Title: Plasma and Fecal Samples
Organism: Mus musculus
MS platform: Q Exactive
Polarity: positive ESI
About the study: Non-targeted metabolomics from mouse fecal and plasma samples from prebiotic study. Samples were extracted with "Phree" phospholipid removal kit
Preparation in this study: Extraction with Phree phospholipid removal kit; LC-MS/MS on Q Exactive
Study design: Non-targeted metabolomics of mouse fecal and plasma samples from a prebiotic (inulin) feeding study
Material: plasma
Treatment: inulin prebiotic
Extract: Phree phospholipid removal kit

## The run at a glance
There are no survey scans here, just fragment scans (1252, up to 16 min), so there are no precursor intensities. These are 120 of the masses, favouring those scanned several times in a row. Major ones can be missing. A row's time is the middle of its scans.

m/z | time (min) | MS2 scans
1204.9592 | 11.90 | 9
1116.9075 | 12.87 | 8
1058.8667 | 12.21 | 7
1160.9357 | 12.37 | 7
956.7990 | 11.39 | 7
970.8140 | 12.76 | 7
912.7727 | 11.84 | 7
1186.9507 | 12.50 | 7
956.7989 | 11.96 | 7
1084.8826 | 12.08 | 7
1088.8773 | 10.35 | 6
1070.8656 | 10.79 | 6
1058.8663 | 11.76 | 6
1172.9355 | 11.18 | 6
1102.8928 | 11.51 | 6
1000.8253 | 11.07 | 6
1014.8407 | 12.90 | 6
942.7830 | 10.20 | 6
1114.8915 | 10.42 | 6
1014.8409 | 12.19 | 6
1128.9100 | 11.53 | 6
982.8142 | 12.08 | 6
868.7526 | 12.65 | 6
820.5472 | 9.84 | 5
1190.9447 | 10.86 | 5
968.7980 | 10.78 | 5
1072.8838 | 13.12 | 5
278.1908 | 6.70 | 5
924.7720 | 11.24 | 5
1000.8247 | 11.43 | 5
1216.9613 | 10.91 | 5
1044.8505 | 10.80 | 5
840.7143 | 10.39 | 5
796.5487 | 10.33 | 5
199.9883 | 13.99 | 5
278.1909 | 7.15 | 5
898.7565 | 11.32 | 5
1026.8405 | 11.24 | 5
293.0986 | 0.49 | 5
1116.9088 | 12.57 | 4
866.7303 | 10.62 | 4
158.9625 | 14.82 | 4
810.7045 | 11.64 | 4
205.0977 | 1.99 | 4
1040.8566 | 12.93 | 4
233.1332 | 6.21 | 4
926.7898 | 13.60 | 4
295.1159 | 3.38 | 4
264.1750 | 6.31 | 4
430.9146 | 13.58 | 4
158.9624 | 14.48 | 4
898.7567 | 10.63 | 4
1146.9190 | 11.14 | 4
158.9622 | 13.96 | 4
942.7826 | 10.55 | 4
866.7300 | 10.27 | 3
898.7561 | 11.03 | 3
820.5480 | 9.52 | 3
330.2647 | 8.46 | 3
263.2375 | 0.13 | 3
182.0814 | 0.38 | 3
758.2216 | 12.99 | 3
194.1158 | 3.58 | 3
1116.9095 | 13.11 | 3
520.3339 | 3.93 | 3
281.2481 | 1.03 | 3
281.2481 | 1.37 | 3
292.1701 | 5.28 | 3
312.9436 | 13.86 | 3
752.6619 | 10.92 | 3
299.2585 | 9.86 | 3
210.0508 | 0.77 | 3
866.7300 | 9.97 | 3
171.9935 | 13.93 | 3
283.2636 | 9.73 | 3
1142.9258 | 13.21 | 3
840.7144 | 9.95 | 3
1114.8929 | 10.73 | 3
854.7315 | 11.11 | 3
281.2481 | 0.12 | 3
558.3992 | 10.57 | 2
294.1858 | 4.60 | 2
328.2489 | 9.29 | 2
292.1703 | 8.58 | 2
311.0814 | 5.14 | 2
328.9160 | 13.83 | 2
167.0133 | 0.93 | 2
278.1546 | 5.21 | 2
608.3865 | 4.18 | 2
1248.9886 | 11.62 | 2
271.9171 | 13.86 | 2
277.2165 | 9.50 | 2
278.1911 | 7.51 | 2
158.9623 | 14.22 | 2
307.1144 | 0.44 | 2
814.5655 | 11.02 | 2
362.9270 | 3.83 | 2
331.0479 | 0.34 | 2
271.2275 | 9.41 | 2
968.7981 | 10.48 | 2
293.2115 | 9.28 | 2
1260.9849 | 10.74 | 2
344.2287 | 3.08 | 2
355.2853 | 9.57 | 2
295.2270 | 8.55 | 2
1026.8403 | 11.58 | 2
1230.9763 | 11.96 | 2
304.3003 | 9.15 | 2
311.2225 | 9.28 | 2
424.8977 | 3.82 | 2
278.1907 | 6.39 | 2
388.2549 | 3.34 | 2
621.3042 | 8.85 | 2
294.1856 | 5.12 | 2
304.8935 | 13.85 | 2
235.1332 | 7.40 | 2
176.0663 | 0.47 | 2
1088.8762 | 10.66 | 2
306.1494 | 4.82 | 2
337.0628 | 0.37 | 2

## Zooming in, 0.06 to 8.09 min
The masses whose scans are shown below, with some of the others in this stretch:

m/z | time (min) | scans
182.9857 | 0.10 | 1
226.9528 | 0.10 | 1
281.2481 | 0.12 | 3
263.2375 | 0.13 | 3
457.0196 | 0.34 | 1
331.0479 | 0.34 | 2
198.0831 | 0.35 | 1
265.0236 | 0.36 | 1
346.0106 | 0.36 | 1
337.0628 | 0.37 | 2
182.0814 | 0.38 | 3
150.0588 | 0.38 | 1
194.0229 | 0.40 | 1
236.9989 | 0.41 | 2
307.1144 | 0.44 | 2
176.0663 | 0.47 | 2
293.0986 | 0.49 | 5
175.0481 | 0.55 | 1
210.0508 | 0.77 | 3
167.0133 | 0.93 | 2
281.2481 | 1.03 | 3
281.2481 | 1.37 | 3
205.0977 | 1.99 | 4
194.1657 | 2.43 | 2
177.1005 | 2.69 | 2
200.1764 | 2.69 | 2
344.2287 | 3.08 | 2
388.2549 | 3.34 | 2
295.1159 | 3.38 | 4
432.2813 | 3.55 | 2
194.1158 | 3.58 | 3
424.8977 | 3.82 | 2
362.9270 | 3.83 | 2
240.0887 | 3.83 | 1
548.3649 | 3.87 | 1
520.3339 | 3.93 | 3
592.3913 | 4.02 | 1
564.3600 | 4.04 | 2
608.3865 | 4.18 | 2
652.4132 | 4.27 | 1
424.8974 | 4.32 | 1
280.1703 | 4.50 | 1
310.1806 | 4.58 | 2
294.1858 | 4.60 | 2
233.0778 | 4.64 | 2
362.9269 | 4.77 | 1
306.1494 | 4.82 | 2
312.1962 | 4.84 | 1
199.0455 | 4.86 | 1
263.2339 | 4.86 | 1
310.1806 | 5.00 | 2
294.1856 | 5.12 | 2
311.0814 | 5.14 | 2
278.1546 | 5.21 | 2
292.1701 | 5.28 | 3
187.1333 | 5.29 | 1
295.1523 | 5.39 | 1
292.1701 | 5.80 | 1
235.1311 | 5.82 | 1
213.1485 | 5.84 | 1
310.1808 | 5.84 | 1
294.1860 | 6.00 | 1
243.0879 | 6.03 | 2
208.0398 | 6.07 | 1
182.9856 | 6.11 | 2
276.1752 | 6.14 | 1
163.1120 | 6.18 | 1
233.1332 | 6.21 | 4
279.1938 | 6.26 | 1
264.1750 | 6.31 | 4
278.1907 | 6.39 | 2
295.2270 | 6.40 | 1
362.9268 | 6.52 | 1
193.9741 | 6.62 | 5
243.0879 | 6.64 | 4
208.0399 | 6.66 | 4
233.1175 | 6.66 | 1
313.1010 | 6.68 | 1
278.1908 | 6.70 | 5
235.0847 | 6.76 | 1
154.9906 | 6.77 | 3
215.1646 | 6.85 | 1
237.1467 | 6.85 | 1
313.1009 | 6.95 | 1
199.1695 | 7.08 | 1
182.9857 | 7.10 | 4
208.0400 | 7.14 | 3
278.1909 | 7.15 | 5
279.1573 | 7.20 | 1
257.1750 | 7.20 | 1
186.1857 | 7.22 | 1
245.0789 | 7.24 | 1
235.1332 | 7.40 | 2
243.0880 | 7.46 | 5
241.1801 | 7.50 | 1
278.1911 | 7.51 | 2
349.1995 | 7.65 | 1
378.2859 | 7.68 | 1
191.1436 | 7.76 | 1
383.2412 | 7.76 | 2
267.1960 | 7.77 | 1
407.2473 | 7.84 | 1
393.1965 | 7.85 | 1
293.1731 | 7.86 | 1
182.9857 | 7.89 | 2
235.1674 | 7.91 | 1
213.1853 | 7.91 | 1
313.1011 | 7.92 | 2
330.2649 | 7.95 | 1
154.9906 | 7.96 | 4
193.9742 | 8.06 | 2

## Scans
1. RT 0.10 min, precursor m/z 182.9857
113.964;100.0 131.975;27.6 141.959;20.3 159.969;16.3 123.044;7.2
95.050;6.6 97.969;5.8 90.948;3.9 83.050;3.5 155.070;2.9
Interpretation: Unknown.

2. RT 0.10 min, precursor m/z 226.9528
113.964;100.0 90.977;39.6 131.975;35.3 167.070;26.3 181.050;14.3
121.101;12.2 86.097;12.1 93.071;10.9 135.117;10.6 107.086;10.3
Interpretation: No annotation.

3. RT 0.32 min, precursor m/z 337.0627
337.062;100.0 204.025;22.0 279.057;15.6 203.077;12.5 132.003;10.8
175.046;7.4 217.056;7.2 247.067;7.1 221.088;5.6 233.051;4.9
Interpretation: Formula candidates: C16H14N2NaO3S+, score 0.09.

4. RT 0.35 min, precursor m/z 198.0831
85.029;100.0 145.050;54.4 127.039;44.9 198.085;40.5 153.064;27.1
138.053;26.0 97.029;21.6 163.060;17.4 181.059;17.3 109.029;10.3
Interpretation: Not annotated.

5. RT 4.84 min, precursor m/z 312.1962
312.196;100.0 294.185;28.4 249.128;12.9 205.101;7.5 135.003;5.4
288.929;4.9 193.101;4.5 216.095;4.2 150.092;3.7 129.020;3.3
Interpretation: C20H26NO2+; most likely C20H25NO2 as [M+H]+. No structure assigned. (p = 0.90).
Peak formulas, by exact mass:
  150.092 = C9H12NO+
  193.101 = C15H13+
  216.095 = C17H12+•
  249.128 = C18H17O+
  294.185 = C20H24NO+ (H2O lost)
  312.196 = C20H26NO2+ precursor

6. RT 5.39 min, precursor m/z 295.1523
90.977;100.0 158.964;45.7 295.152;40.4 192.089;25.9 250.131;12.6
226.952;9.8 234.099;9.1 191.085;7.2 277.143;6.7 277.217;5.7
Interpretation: The ion is C14H24NaO5+. This ion alone may not settle the call. Much of the strong signal is not assigned to this ion.

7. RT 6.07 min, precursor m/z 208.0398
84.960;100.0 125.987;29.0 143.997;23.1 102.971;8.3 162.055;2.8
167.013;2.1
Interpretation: Probably not a sample metabolite as such: calcium adduct ion, CaC7H10N3O2+. (p = 0.80)

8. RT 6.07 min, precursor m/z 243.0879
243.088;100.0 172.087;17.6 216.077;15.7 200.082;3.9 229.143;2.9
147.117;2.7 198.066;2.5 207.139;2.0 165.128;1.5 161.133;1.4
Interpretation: [M+H]+ of C12H10N4O2; best candidate, uncertain: lumichrome, Cc1cc2nc3[nH]c(=O)[nH]c(=O)c3nc2cc1C. (p = 0.55).
Peak formulas, by exact mass:
  172.087 = C10H10N3+ (C2HNO2 lost)
  198.066 = C11H8N3O+ (CH3NO lost)
  200.082 = C11H10N3O+ (HNCO lost)
  216.077 = C11H10N3O2+ (HCN lost)
  243.088 = C12H11N4O2+ precursor
Possible structures for C12H10N4O2 [M+H]+ (probability):
  55% lumichrome, Cc1cc2nc3[nH]c(=O)[nH]c(=O)c3nc2cc1C
  3% 8,9-dimethyl-1H-pyrimido[5,4-c]cinnoline-2,4-dione, Cc1cc2nnc3c(=O)[nH]c(=O)[nH]c3c2cc1C
  42% none of these

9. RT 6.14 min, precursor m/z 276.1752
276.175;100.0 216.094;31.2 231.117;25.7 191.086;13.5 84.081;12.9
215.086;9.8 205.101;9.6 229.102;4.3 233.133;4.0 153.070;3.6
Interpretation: [M+H]+ of C20H21N; probably cyclobenzaprine, CN(C)CCC=C1c2ccccc2C=Cc2ccccc21 or a near isomer. (p = 0.78).
Peak formulas, by exact mass:
  84.081 = C5H10N+
  153.070 = C12H9+
  191.086 = C15H11+ (C5H11N lost)
  205.101 = C16H13+ (C4H9N lost)
  216.094 = C17H12+•
  231.117 = C18H15+ (C2H7N lost)
  233.133 = C18H17+ (C2H5N lost)
  276.175 = C20H22N+ precursor
Possible structures for C20H21N [M+H]+ (probability):
  37% cyclobenzaprine, CN(C)CCC=C1c2ccccc2C=Cc2ccccc21
  63% none of these

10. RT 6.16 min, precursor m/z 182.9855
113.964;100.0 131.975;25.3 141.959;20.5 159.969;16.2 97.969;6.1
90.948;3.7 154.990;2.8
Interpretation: Reads as inorganic or metal-containing ion. (p = 0.80)

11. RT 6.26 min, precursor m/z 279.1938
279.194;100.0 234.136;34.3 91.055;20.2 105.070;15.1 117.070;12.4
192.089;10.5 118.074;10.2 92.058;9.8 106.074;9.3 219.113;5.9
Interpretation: Ion formula probably C20H24N+. The selected precursor is its M+1 isotope peak.

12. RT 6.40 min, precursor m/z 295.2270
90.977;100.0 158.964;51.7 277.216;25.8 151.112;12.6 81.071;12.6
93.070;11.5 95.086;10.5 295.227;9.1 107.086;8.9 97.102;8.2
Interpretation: C18H31O3+; most likely C18H30O3 as [M+H]+. No structure assigned. Much of the strong signal is not assigned to this ion.

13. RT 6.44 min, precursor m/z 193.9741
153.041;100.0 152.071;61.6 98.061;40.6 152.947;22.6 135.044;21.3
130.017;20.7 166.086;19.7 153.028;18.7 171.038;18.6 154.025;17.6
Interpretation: No annotation.

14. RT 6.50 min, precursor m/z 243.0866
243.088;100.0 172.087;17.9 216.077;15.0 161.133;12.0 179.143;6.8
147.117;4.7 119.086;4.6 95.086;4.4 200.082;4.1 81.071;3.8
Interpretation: Losses from the precursor: HCN to 216.077, HNCO to 200.082. By mass alone: 172.087 C10H10N3+, 95.086 C7H11+, 81.071 C6H9+.

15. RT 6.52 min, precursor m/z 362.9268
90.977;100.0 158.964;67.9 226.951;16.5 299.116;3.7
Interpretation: Reads as salt cluster ion. (p = 0.94)

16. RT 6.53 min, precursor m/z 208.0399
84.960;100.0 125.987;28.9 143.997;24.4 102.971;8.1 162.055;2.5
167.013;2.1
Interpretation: Probably not a sample metabolite as such: calcium adduct ion, CaC7H10N3O2+. (p = 0.80)

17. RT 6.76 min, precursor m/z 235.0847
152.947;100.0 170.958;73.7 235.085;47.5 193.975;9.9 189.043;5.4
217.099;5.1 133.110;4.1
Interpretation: Reads as inorganic or metal-containing ion. (p = 0.80)

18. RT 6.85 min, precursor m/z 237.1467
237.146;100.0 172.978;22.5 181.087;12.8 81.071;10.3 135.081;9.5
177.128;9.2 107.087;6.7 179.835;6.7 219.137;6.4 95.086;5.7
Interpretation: The ion is C12H22NaO3+. This ion alone may not settle the call.

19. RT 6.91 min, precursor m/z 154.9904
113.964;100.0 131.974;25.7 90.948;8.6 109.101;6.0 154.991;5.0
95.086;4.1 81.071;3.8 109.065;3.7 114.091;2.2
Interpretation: Probably not a sample metabolite as such: iron adduct ion, FeC4H7N2O+. (p = 0.92)

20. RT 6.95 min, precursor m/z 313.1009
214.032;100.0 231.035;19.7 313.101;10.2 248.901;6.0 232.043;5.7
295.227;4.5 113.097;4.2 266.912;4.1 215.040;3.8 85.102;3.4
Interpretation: Ion formula probably C17H17N2O2S+. (p = 0.69).
Peak formulas, by exact mass:
  214.032 = C12H8NOS+ (C5H9NO lost)
  231.035 = C12H9NO2S+•
  232.043 = C12H10NO2S+ (C5H7N lost)
  313.101 = C17H17N2O2S+ precursor

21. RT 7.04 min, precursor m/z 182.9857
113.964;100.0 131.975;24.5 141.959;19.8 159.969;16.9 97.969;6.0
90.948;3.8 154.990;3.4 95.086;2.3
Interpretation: Reads as inorganic or metal-containing ion. (p = 0.80)

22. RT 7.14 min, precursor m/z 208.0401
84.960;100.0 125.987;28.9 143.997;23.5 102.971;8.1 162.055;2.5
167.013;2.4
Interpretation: Probably not a sample metabolite as such: calcium adduct ion, CaC7H10N3O2+. (p = 0.80)

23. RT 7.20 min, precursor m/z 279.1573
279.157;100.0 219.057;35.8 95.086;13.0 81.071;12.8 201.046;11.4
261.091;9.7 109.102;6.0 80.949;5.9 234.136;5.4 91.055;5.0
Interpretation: Ion formula probably C14H24NaO4+. This ion alone may not settle the call.

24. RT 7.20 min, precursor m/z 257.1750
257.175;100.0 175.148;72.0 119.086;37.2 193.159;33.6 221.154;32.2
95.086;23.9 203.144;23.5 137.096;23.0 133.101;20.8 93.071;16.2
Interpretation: Tentatively the lipid FA 14:2;O2 (C14H24O4, [M+H]+). (p = 0.66).
Peak formulas, by exact mass:
  93.071 = C7H9+
  95.086 = C7H11+
  119.086 = C9H11+
  133.101 = C10H13+
  137.096 = C9H13O+
  175.148 = C13H19+
  193.159 = C13H21O+ (CH2O2 + H2O lost)
  203.144 = C14H19O+ (3 H2O lost)
  221.154 = C14H21O2+ (2 H2O lost)
  257.175 = C14H25O4+ precursor

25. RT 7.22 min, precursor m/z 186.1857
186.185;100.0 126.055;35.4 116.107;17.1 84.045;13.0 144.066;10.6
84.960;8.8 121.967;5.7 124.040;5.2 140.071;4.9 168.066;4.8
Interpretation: Ion formula probably C11H24NO+.

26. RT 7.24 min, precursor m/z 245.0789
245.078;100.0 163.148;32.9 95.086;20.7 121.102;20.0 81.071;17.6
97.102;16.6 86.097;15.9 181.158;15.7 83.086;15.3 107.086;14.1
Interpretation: By mass alone: 121.102 C9H13+, 107.086 C8H11+, 95.086 C7H11+, 86.097 C5H12N+, 83.086 C6H11+, 81.071 C6H9+.

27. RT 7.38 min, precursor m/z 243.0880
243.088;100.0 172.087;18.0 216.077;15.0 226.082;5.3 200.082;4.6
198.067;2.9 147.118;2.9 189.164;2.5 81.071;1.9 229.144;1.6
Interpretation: [M+H]+ of C12H10N4O2, probably lumichrome, Cc1cc2nc3[nH]c(=O)[nH]c(=O)c3nc2cc1C. (p = 0.73). Class: Pteridines and derivatives.
Peak formulas, by exact mass:
  172.087 = C10H10N3+ (C2HNO2 lost)
  198.067 = C11H8N3O+ (CH3NO lost)
  200.082 = C11H10N3O+ (HNCO lost)
  216.077 = C11H10N3O2+ (HCN lost)
  243.088 = C12H11N4O2+ precursor
Possible structures for C12H10N4O2 [M+H]+ (probability):
  73% lumichrome, Cc1cc2nc3[nH]c(=O)[nH]c(=O)c3nc2cc1C
  27% none of these

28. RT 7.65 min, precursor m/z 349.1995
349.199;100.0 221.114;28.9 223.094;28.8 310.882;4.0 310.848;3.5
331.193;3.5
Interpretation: Ion formula probably C18H30NaO5+. A better scan would help confirm this.

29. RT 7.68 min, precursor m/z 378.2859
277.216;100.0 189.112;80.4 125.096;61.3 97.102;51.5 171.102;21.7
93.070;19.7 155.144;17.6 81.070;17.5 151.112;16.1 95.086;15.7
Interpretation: C19H40NO6+; most likely C19H36O6 as [M+NH4]+. No structure assigned. (p = 0.86).
Peak formulas, by exact mass:
  81.070 = C6H9+
  93.070 = C7H9+
  95.086 = C7H11+
  97.102 = C7H13+
  125.096 = C8H13O+
  151.112 = C10H15O+
  155.144 = C10H19O+
  171.102 = C9H15O3+
  189.112 = C9H17O4+
  277.216 = C18H29O2+

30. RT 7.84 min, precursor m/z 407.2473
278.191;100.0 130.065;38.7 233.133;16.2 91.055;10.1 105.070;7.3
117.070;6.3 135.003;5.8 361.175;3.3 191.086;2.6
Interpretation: By mass alone: 130.065 C9H8N+, 117.070 C9H9+, 105.070 C8H9+, 91.055 C7H7+.

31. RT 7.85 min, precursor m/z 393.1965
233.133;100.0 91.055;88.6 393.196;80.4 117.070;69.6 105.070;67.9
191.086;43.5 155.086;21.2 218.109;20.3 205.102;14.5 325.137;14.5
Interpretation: Formula candidates: C27H25N2O+, score 0.62; C19H29N4O3S+, score 0.09. If right, neutral C27H24N2O, [M+H]+. If C27H25N2O+: peaks explained: 233.133 C18H17+, 205.102 C16H13+, 191.086 C15H11+, 155.086 C12H11+, 117.070 C9H9+, 105.070 C8H9+, 91.055 C7H7+.

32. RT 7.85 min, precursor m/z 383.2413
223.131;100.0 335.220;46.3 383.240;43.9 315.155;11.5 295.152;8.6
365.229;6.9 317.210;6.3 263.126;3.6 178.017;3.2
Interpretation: Comes out with scan 29, and together they fit one molecule, C19H36O6, as [M+NH4]+ there and [M+Na]+ here. So this ion is probably C19H36NaO6+.
Peak formulas, by exact mass:
  223.131 = C11H20NaO3+
  295.152 = C14H24NaO5+ (C5H12O lost)
  335.220 = C18H32NaO4+ (CH4O2 lost)
  383.240 = C19H36NaO6+ precursor

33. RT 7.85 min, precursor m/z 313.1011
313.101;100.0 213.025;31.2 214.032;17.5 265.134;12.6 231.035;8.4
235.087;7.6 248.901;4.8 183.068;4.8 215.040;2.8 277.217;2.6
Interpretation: Formula candidates: C17H17N2O2S+, score 0.83. If right, neutral C17H16N2O2S, [M+H]+. If C17H17N2O2S+: assigned product ions: 265.134 C17H17N2O+, 235.087 C15H11N2O+, 214.032 C12H8NOS+.

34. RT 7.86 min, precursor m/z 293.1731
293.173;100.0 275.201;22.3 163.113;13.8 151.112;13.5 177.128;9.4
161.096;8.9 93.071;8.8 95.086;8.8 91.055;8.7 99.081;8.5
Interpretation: Ion formula probably C15H26NaO4+. The call may need more than this one scan. (p = 0.76).
Peak formulas, by exact mass:
  91.055 = C7H7+
  93.071 = C7H9+
  95.086 = C7H11+
  99.081 = C6H11O+
  151.112 = C10H15O+
  161.096 = C11H13O+
  163.113 = C11H15O+
  177.128 = C12H17O+
  293.173 = C15H26NaO4+ precursor

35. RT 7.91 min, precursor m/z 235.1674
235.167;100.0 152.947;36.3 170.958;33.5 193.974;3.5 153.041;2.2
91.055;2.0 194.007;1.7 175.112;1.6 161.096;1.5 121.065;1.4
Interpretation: The ion is C13H24NaO2+. This ion alone may not settle the call.

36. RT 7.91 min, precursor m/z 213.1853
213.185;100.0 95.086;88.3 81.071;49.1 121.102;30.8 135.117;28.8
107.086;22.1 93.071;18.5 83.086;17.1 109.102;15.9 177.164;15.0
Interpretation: C13H25O2+; most likely C13H24O2 as [M+H]+. No structure assigned. (p = 0.90).
Peak formulas, by exact mass:
  81.071 = C6H9+
  83.086 = C6H11+
  93.071 = C7H9+
  95.086 = C7H11+
  107.086 = C8H11+
  109.102 = C8H13+
  135.117 = C10H15+
  177.164 = C13H21+ (2 H2O lost)
  213.185 = C13H25O2+ precursor

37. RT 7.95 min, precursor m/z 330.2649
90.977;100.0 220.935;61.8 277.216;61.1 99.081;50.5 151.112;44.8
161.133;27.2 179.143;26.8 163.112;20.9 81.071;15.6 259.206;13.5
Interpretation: C18H36NO4+; most likely C18H32O4 as [M+NH4]+. No structure assigned. (p = 0.79).
Peak formulas, by exact mass:
  81.071 = C6H9+
  99.081 = C6H11O+
  151.112 = C10H15O+
  161.133 = C12H17+
  163.112 = C11H15O+
  179.143 = C12H19O+
  259.206 = C18H27O+
  277.216 = C18H29O2+ (2 H2O + NH3 lost)

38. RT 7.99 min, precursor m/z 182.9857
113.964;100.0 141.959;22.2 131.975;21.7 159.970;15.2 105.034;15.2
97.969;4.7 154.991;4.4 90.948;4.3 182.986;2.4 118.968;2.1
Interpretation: Reads as inorganic or metal-containing ion. (p = 0.80)

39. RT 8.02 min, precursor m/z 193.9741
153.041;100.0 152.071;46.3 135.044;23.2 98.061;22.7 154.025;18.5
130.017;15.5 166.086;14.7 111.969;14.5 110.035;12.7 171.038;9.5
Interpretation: Unassigned.

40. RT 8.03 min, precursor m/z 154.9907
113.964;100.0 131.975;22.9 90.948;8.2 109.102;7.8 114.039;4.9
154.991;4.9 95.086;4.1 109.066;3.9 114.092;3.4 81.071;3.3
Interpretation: Probably not a sample metabolite as such: iron adduct ion, FeC4H7N2O+. (p = 0.92)

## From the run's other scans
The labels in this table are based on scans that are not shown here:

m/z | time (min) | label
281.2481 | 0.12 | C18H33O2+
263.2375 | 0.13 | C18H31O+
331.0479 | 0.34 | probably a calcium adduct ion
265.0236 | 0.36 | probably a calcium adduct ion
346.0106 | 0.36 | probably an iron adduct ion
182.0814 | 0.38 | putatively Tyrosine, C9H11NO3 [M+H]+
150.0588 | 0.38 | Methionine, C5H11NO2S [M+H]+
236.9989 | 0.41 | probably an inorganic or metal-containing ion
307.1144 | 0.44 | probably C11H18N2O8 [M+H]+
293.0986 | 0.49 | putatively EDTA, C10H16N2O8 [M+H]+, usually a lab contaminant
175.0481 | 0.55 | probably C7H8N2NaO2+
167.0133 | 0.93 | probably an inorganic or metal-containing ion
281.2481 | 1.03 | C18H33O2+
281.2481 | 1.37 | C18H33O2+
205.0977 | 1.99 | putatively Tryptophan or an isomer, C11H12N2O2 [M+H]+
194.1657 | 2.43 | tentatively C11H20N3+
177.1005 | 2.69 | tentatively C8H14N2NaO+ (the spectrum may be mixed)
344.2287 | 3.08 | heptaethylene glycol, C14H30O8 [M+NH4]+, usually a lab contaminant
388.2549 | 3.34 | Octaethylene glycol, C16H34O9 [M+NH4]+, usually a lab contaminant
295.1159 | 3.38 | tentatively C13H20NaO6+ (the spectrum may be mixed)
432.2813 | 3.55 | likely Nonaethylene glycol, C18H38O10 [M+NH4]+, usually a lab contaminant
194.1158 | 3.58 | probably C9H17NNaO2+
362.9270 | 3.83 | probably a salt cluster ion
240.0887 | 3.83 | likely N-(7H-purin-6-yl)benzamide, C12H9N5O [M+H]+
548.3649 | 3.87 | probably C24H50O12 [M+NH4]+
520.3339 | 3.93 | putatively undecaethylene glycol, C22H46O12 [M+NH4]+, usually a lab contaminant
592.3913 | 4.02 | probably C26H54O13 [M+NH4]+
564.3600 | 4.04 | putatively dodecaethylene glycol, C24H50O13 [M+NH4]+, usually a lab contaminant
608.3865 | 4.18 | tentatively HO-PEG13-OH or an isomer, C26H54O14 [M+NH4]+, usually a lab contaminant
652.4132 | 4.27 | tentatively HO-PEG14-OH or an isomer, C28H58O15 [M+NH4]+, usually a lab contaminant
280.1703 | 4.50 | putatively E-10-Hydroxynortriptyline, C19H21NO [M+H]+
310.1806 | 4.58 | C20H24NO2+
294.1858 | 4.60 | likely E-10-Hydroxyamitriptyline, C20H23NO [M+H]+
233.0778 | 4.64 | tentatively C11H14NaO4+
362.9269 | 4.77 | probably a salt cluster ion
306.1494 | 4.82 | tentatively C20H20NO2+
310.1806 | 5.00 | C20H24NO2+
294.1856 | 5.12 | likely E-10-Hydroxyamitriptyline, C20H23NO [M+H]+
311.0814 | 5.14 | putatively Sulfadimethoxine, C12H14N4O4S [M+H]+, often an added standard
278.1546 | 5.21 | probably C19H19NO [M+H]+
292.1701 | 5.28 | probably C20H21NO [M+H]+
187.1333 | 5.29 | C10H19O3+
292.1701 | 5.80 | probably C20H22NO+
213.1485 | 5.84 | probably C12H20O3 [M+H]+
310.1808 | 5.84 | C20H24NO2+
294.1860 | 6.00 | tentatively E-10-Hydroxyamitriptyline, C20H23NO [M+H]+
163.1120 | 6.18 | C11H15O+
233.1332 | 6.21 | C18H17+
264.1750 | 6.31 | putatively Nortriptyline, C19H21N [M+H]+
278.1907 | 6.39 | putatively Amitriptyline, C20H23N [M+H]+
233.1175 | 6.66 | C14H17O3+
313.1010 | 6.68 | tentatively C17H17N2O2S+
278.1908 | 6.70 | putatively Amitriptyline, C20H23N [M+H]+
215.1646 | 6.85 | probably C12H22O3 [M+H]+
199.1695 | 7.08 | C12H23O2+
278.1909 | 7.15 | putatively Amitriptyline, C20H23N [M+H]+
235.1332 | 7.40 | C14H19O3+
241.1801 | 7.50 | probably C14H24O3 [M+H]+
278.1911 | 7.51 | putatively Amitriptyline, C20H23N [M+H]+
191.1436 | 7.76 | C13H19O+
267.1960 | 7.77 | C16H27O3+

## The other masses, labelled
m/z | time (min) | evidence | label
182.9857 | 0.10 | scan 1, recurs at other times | not assigned (perhaps background, or a peak's tail)
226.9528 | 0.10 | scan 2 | not assigned
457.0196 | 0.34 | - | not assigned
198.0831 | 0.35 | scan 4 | not assigned
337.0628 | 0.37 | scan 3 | not assigned
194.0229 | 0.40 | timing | probably [M+2Na-H]+ of the molecule that gives 150.0588 (Methionine)
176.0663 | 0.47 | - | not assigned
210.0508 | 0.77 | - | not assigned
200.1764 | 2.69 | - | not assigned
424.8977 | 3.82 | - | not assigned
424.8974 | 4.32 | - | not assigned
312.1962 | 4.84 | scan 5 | probably C20H25NO2 [M+H]+
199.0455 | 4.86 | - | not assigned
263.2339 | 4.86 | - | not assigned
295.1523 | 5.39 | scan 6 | probably C14H24NaO5+ (the spectrum may be mixed)
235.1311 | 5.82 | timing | probably [M+Na]+ of the molecule that gives 213.1485 (C12H20O3)
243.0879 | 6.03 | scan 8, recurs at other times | tentatively lumichrome, C12H10N4O2 [M+H]+ (perhaps background, or a peak's tail)
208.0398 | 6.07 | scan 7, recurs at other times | probably a calcium adduct ion (perhaps background, or a peak's tail)
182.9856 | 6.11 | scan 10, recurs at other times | probably an inorganic or metal-containing ion (perhaps background, or a peak's tail)
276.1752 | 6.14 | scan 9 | likely cyclobenzaprine or an isomer, C20H21N [M+H]+
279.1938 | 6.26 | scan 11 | perhaps an isotope peak of C20H24N+
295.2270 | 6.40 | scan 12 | probably C18H30O3 [M+H]+ (the spectrum may be mixed)
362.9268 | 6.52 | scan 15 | probably a salt cluster ion
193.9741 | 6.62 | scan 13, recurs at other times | not assigned (perhaps background, or a peak's tail)
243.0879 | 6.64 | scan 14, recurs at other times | not assigned (perhaps background, or a peak's tail)
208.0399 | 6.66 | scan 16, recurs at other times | probably a calcium adduct ion (perhaps background, or a peak's tail)
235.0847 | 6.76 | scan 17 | probably an inorganic or metal-containing ion
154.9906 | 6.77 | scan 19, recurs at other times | probably an iron adduct ion (perhaps background, or a peak's tail)
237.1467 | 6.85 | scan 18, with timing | probably [M+Na]+ of the molecule that gives 215.1646 (C12H22O3)
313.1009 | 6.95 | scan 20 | tentatively C17H17N2O2S+
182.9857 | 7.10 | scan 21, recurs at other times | probably an inorganic or metal-containing ion (perhaps background, or a peak's tail)
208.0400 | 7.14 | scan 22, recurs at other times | probably a calcium adduct ion (perhaps background, or a peak's tail)
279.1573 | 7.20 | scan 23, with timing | probably [M+Na]+ of the molecule that gives 257.1750 (tentatively FA 14:2;O2)
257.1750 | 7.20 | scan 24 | tentatively FA 14:2;O2, C14H24O4 [M+H]+
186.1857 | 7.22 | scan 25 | tentatively C11H24NO+
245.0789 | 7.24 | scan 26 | not assigned
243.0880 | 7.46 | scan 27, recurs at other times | likely lumichrome, C12H10N4O2 [M+H]+ (perhaps background, or a peak's tail)
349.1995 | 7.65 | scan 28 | tentatively C18H30NaO5+
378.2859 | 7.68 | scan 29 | probably C19H36O6 [M+NH4]+
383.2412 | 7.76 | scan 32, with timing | probably [M+Na]+ of the molecule that gives 378.2859 (C19H36O6)
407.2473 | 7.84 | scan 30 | not assigned
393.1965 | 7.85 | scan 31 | not assigned
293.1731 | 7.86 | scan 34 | tentatively C15H26NaO4+
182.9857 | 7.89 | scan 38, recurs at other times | probably an inorganic or metal-containing ion (perhaps background, or a peak's tail)
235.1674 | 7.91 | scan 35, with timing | probably [M+Na]+ of the molecule that gives 213.1853 (C13H24O2)
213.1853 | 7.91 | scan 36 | probably C13H24O2 [M+H]+
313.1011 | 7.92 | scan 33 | not assigned
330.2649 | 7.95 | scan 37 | probably C18H32O4 [M+NH4]+
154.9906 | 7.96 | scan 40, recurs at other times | probably an iron adduct ion (perhaps background, or a peak's tail)
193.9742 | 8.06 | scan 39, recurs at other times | not assigned (perhaps background, or a peak's tail)

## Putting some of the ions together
- At 0.38 min, 2 masses probably come from one molecule, Methionine (C5H11NO2S): 150.0588 [M+H]+ and 194.0229 [M+2Na-H]+.
- At 5.84 min, 2 masses probably come from one molecule, C12H20O3: 213.1485 [M+H]+ and 235.1311 [M+Na]+.
- At 6.85 min, 2 masses probably come from one molecule, C12H22O3: 215.1646 [M+H]+ and 237.1467 [M+Na]+.
- At 7.20 min, 2 masses probably come from one molecule, tentatively FA 14:2;O2 (C14H24O4): 257.1750 [M+H]+ and 279.1573 [M+Na]+.
- At 7.68 min, 2 masses probably come from one molecule, C19H36O6: 378.2859 [M+NH4]+ and 383.2412 [M+Na]+.
- At 7.91 min, 2 masses probably come from one molecule, C13H24O2: 213.1853 [M+H]+ and 235.1674 [M+Na]+.